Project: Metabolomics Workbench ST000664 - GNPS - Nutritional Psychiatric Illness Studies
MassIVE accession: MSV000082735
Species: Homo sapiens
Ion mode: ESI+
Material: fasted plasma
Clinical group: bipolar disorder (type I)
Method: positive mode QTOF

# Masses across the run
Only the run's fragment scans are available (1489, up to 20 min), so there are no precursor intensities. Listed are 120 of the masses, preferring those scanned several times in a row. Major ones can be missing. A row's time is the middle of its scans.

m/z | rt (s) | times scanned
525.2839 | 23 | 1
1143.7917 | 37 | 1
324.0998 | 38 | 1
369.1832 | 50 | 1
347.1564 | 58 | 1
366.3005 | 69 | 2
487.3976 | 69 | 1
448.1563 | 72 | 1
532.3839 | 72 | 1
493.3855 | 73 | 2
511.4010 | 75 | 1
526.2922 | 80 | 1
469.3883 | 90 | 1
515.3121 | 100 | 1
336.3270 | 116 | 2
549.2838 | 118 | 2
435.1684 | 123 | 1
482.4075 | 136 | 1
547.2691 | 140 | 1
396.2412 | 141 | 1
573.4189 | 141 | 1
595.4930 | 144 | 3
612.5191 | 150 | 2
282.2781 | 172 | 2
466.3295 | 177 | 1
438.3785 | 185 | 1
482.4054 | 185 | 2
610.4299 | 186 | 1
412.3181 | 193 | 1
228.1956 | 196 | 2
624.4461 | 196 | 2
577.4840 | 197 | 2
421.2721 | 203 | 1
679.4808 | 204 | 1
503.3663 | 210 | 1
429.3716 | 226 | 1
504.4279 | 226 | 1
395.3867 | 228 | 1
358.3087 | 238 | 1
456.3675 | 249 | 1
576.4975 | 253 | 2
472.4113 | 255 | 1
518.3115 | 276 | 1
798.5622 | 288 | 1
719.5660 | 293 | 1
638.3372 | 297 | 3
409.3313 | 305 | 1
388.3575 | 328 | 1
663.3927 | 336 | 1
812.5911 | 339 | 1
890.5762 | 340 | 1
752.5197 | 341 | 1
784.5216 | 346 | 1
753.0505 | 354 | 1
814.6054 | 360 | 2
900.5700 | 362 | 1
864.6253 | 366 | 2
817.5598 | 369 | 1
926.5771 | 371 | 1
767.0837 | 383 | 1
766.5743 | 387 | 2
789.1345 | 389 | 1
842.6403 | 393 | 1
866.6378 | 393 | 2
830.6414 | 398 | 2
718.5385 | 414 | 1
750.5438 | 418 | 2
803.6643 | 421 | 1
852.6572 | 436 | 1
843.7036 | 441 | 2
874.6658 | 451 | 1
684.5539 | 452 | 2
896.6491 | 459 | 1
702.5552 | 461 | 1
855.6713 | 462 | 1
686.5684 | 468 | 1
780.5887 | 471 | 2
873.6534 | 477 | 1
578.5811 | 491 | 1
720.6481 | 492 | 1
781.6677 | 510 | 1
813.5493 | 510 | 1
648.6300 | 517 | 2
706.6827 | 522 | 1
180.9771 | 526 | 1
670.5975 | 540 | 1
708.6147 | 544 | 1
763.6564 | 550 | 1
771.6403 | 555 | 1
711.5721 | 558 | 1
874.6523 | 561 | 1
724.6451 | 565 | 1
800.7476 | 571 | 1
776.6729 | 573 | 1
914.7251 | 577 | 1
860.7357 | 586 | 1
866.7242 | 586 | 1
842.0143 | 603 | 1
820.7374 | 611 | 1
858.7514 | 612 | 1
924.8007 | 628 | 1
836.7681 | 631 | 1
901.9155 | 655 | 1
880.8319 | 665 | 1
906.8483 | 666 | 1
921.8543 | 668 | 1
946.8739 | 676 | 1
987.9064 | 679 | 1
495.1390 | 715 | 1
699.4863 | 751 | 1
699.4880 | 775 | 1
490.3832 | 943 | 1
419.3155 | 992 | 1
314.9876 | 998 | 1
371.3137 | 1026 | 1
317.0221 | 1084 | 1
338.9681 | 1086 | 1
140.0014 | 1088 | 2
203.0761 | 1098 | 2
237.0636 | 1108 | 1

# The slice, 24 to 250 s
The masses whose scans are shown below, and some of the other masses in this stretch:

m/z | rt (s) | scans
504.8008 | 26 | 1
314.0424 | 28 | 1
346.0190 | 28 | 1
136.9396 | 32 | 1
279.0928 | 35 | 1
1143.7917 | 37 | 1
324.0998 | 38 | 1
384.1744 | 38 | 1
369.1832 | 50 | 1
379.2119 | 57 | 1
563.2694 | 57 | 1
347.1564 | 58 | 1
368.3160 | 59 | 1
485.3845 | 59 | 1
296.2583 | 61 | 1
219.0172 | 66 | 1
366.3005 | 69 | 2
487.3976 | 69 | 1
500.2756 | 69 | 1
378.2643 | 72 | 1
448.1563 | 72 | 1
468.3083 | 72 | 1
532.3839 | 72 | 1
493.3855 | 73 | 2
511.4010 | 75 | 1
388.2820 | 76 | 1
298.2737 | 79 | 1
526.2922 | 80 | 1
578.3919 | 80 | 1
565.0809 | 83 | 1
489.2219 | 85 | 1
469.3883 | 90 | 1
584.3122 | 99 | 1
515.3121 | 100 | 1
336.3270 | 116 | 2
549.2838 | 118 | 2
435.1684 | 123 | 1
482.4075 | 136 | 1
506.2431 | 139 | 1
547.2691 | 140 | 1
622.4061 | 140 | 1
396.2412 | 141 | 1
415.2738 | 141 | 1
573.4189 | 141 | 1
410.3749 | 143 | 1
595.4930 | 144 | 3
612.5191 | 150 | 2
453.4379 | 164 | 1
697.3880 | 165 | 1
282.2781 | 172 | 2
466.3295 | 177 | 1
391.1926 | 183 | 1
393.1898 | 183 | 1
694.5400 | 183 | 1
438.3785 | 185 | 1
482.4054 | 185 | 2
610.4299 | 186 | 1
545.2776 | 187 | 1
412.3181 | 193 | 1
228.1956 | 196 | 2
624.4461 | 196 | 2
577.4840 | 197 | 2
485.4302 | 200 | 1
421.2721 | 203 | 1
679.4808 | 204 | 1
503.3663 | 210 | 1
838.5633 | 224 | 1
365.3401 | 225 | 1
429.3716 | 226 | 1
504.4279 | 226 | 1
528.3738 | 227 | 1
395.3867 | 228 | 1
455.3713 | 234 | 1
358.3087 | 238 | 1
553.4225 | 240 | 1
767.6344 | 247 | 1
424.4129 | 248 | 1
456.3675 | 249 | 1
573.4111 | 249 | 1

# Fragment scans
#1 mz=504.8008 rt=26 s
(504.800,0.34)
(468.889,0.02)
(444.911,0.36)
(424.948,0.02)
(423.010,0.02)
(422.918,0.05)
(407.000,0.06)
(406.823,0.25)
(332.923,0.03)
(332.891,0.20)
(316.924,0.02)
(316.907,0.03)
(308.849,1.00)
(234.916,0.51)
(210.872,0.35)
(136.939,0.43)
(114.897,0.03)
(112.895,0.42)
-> Likely inorganic or metal-containing ion. Estimated probability 0.80.

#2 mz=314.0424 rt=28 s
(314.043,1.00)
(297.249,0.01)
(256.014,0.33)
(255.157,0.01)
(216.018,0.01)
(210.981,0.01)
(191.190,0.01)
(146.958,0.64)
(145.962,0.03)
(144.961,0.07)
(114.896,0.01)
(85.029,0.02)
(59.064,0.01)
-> Likely inorganic or metal-containing ion. Estimated probability 0.80.

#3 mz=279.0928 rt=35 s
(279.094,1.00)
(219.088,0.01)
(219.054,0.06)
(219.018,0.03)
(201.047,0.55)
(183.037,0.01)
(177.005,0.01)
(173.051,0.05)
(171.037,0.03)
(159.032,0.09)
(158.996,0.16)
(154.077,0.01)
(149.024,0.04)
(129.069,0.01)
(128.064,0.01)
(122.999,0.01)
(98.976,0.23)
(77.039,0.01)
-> Triphenylphosphine oxide, O=P(c1ccccc1)(c1ccccc1)c1ccccc1 or a close isomer (C18H15OP, [M+H]+). Estimated probability 0.91. Class: Benzene and substituted derivatives.
Possible structures for C18H15OP [M+H]+ (probability): Triphenylphosphine oxide, O=P(c1ccccc1)(c1ccccc1)c1ccccc1, p=0.44; none of these, p=0.56
Annotated peaks: 201.047 = C12H10OP+ (C6H6 lost); 279.094 = precursor

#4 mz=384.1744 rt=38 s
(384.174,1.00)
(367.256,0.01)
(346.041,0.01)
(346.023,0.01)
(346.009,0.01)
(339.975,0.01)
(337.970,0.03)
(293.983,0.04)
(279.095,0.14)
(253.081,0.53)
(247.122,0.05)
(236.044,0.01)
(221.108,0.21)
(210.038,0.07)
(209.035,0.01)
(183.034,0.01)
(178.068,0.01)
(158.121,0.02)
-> [M+H]+, C21H25N3O2S, OCCOCCN1CCN(C2=Nc3ccccc3Sc3ccccc32)CC1, Quetiapine [level 2]. Belongs to Organoheterocyclic compounds / Benzothiazepines.
Annotated peaks: 210.038 = C13H8NS+ from *C1=Nc2ccccc2Sc2ccccc21; 221.108 = C15H13N2+ (C6H13NO2S lost); 247.122 = C17H15N2+ (C4H11NO2S lost); 253.081 = C15H13N2S+ (C6H13NO2 lost); 279.095 = C17H15N2S+ (C4H11NO2 lost); 384.174 = precursor

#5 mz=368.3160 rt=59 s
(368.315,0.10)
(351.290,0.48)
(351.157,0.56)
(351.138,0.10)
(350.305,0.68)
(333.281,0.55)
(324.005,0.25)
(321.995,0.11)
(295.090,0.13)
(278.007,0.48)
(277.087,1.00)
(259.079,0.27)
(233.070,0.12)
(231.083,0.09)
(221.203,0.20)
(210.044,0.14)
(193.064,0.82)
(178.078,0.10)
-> Best ion formula, uncertain: C22H42NO3+.

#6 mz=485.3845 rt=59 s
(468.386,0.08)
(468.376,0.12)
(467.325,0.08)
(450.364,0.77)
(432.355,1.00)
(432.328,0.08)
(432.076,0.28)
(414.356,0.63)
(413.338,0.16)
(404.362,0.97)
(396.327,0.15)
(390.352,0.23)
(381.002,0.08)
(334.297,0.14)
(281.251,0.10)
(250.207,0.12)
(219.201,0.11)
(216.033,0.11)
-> Best ion formula, uncertain: C28H53O6+. Another ion of the same compound would help confirm this.

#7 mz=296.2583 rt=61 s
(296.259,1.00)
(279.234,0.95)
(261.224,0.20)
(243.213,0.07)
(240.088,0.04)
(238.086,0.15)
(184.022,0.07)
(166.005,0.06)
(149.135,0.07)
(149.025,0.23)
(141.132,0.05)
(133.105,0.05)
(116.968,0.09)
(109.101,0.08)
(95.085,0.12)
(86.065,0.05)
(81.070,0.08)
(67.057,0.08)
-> The ion is C18H34NO2+. Estimated probability 0.99.
Annotated peaks: 81.070 = C6H9+; 95.085 = C7H11+; 109.101 = C8H13+ (C10H21NO2 lost); 279.234 = C18H31O2+ (NH3 lost); 296.259 = precursor

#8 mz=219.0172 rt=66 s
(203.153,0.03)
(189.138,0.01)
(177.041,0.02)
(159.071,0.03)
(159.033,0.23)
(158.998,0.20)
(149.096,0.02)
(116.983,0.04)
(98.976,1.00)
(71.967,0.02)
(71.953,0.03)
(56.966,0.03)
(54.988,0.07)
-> Likely metal adduct ion. Estimated probability 0.66.

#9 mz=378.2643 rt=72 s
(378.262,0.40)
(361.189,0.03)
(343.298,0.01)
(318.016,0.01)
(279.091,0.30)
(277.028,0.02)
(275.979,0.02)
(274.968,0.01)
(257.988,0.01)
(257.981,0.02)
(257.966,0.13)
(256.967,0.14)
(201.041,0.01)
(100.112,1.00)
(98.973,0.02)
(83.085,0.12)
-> C22H36NO4+; most likely C22H35NO4 as [M+H]+. No structure assigned. Estimated probability 0.94. Class: Benzene and substituted derivatives.
Annotated peaks: 83.085 = C6H11+; 100.112 = C6H14N+; 378.262 = precursor

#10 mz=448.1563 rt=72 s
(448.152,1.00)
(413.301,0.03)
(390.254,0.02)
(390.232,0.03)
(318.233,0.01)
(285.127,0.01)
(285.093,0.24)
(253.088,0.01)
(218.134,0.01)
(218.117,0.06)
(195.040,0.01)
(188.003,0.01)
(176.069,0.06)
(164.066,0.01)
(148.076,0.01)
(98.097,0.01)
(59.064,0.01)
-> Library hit: Aripiprazole; C23H27Cl2N3O2; [M+H]+; c1cc(Cl)c(Cl)c(N2CCN(CCCCOc3ccc4c(c3)N=C(O)CC4)CC2)c1. Stereochemistry is not determined. Compound class: Organoheterocyclic compounds / Diazinanes.
Annotated peaks: 98.097 = C6H12N+; 148.076 = C9H10NO+ from *c1ccc2c(c1)N=C(O)CC2; 188.003 = C8H8Cl2N+; 218.117 = C13H16NO2+ from *CCCCOc1ccc2c(c1)N=C(O)CC2; 285.093 = C14H19Cl2N2+ from *CCCCN1CCN(c2cccc(Cl)c2Cl)CC1; 448.152 = precursor

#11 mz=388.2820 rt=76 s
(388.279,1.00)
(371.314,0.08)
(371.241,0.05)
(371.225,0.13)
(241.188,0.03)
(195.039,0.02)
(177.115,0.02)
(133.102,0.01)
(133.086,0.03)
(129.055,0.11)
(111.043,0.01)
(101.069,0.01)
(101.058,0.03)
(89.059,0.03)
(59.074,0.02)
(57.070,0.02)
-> Small ions: 133.102 C10H13+, 89.059 C4H9O2+, 57.070 C4H9+.

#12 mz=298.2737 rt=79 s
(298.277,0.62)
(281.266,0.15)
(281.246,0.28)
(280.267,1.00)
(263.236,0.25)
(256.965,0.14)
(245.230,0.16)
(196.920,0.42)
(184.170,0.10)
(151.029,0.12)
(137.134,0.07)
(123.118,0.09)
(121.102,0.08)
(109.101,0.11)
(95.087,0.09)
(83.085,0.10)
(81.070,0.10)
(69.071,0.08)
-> The ion is C18H36NO2+.

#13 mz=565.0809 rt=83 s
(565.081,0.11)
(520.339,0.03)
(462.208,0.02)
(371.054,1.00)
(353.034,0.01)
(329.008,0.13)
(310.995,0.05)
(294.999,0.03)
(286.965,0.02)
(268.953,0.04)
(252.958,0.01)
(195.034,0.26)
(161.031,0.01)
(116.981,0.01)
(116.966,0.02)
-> Ranked ion formulas (unconfirmed): C16H27N2O16P2+ 0.12.

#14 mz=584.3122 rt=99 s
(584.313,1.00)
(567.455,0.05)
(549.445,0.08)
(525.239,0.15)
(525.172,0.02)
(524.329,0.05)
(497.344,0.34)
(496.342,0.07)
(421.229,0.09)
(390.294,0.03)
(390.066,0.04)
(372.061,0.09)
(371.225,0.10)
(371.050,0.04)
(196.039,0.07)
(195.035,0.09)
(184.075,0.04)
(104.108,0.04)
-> Neutral losses: C3H9N to 525.239. Small ions: 104.108 C5H14NO+.

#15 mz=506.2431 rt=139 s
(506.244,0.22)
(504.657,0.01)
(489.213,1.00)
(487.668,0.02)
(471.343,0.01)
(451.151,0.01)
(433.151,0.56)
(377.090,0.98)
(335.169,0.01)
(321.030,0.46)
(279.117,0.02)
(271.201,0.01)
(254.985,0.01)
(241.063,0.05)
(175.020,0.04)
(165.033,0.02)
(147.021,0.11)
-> Ion C27H37KN3O4+; neutral C27H37N3O4, RDBE 11; structure open.
Annotated peaks: 147.021 = C7H8KO+; 321.030 = C15H10KN2O4+ (C12H27N lost); 377.090 = C19H18KN2O4+ (C8H19N lost); 433.151 = C23H26KN2O4+ (C4H11N lost); 489.213 = C27H34KN2O4+ (NH3 lost); 506.244 = precursor

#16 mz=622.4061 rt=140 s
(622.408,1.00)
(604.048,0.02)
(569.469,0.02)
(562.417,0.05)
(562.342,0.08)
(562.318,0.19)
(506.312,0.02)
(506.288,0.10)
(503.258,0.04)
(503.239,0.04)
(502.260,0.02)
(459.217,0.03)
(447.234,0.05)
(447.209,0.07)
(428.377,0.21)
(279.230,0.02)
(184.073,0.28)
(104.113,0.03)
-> A weak lead: PC 23:1;O, C31H60NO9P, [M+H]+. Estimated probability 0.56.
Annotated peaks: 184.073 = C5H15NO4P+; 428.377 = C25H50NO4+ (C6H11O5P lost); 506.288 = C24H45NO8P+ (C7H16O lost); 622.408 = precursor

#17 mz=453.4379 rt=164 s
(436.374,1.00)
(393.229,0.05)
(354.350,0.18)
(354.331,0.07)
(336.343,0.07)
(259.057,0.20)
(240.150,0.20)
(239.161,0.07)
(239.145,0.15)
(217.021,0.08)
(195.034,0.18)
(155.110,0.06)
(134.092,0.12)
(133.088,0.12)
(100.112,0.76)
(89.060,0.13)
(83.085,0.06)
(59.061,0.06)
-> Small ions: 100.112 C6H14N+, 89.060 C4H9O2+, 83.085 C6H11+, 59.061 C2H7N2+.

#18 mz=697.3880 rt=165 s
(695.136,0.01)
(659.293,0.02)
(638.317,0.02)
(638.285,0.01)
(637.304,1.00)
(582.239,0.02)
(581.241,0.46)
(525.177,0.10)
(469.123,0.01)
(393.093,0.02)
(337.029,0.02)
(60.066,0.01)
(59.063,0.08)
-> Ranked ion formulas (unconfirmed): C43H57N2O2S2+ 0.14.

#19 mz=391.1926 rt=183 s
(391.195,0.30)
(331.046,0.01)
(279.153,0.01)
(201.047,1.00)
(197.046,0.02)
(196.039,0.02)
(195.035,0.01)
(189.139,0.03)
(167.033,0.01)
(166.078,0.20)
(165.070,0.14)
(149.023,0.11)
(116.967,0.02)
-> [M+H]+ of C25H27ClN2, probably Meclizine, Cc1cccc(CN2CCN(C(c3ccccc3)c3ccc(Cl)cc3)CC2)c1. Estimated probability 0.87. Class: Benzene and substituted derivatives.
Possible structures for C25H27ClN2 [M+H]+ (probability): Meclizine, Cc1cccc(CN2CCN(C(c3ccccc3)c3ccc(Cl)cc3)CC2)c1, p=0.87; Cc1ccccc1CN1CCN(C(c2ccccc2)c2ccc(Cl)cc2)CC1, p=0.03; none of these, p=0.10
Annotated peaks: 165.070 = C13H9+; 166.078 = C13H10+•; 201.047 = C13H10Cl+ from *C(c1ccccc1)c1ccc(Cl)cc1; 391.195 = precursor

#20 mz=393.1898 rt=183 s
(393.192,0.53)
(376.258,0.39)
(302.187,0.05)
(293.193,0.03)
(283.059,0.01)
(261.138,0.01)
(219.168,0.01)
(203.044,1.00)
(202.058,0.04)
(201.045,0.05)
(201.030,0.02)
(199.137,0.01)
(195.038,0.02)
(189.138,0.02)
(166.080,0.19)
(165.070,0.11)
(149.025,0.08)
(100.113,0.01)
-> Best ion formula, uncertain: C25H28ClN2+. The selected precursor is its M+2 isotope peak.

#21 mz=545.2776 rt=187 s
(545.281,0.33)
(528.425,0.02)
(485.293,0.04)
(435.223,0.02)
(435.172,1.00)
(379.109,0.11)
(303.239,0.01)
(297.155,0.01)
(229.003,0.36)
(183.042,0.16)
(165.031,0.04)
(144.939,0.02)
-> Ranked ion formulas (unconfirmed): C27H47O7P2+ 0.12.

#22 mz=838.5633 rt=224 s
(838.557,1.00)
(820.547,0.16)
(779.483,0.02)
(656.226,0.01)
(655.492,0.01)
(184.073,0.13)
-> C46H81NO10P+; most likely C46H80NO10P as [M+H]+. No structure assigned. Estimated probability 0.79. Class: Glycerophospholipids.
Annotated peaks: 184.073 = C5H15NO4P+; 779.483 = C43H72O10P+ (C3H9N lost); 820.547 = C46H79NO9P+ (H2O lost); 838.557 = precursor

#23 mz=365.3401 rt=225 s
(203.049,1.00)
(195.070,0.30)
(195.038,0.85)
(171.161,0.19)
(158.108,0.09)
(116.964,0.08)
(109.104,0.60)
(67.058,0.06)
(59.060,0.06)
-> Best ion formula, uncertain: C24H45O2+. This scan alone may not settle the call.

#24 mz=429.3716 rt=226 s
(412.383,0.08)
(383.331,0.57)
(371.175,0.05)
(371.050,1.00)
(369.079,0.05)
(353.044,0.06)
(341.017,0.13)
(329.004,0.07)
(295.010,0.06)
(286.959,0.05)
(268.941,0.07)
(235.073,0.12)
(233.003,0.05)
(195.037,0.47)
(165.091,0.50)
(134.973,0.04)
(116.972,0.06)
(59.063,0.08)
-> Best ion formula, uncertain: C29H49O2+. This scan alone may not settle the call.

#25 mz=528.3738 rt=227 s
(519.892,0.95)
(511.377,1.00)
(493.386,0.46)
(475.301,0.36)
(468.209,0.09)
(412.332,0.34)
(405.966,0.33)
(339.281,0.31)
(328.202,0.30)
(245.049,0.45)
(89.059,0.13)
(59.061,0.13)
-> Small ions: 89.059 C4H9O2+, 59.061 C2H7N2+.

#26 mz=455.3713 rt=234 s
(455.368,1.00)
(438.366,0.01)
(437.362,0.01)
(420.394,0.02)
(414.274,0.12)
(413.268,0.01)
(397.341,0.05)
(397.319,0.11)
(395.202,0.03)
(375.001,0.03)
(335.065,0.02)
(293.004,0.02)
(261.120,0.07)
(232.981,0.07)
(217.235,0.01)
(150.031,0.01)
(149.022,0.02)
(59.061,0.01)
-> Neutral losses: H2O to 437.362. Small ions: 59.061 C2H7N2+.

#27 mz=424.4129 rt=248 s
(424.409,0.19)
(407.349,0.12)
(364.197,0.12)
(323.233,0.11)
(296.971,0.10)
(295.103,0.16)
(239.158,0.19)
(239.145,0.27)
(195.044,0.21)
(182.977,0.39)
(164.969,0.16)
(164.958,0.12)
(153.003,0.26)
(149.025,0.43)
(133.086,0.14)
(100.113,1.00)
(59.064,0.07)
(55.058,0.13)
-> Small ions: 100.113 C6H14N+.

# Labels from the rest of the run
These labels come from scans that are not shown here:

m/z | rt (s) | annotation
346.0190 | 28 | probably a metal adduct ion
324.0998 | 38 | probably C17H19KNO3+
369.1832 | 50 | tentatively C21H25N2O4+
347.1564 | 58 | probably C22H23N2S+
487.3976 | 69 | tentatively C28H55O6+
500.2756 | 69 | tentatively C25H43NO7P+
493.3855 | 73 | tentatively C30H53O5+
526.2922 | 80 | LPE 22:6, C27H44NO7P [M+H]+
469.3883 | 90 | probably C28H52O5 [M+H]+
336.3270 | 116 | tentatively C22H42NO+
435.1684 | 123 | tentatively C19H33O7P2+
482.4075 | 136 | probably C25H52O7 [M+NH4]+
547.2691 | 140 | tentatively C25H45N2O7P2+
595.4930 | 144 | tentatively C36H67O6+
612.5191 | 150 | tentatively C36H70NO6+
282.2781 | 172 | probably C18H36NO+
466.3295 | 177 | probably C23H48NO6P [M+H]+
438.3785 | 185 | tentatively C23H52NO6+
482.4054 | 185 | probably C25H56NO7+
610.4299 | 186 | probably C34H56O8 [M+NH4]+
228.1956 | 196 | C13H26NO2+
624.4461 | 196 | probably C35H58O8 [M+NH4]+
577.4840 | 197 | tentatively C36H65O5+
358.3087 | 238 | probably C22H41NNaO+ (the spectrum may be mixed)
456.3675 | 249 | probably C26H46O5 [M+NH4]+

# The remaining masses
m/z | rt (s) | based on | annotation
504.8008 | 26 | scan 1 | probably an inorganic or metal-containing ion
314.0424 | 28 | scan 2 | probably an inorganic or metal-containing ion
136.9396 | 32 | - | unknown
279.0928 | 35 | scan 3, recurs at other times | Triphenylphosphine oxide or an isomer, C18H15OP [M+H]+, usually a lab contaminant (perhaps background, or a peak's tail)
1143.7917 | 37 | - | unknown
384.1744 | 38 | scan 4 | putatively Quetiapine, C21H25N3O2S [M+H]+
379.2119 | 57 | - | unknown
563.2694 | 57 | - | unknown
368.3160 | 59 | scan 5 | tentatively C22H42NO3+
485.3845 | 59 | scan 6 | tentatively C28H53O6+
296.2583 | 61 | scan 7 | C18H34NO2+
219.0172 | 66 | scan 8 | probably a metal adduct ion
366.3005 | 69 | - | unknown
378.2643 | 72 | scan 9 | probably C22H35NO4 [M+H]+
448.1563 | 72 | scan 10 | putatively Aripiprazole, C23H27Cl2N3O2 [M+H]+
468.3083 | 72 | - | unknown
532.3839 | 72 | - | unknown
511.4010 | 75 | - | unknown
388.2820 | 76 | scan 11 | unknown
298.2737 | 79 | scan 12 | probably C18H36NO2+
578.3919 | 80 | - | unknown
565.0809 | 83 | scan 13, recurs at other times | unknown (perhaps background, or a peak's tail)
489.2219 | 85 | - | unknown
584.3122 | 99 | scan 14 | unknown
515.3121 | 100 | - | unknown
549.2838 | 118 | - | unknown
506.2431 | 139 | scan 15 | C27H37KN3O4+
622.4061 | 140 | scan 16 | tentatively PC 23:1;O, C31H60NO9P [M+H]+
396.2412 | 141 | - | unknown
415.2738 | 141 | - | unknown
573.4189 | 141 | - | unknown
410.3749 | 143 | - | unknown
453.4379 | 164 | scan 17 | unknown
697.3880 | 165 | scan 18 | unknown
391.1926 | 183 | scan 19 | likely Meclizine, C25H27ClN2 [M+H]+
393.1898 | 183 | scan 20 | perhaps an isotope peak of C25H28ClN2+
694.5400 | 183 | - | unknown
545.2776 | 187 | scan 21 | unknown
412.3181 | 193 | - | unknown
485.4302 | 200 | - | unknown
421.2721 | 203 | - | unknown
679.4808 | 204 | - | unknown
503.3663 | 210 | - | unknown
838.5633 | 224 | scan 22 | probably C46H80NO10P [M+H]+
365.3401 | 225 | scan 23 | tentatively C24H45O2+
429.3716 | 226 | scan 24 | tentatively C29H49O2+
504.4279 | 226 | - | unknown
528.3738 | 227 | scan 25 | unknown
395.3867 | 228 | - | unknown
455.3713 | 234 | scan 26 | unknown
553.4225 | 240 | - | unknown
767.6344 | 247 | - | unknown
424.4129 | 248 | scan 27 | unknown
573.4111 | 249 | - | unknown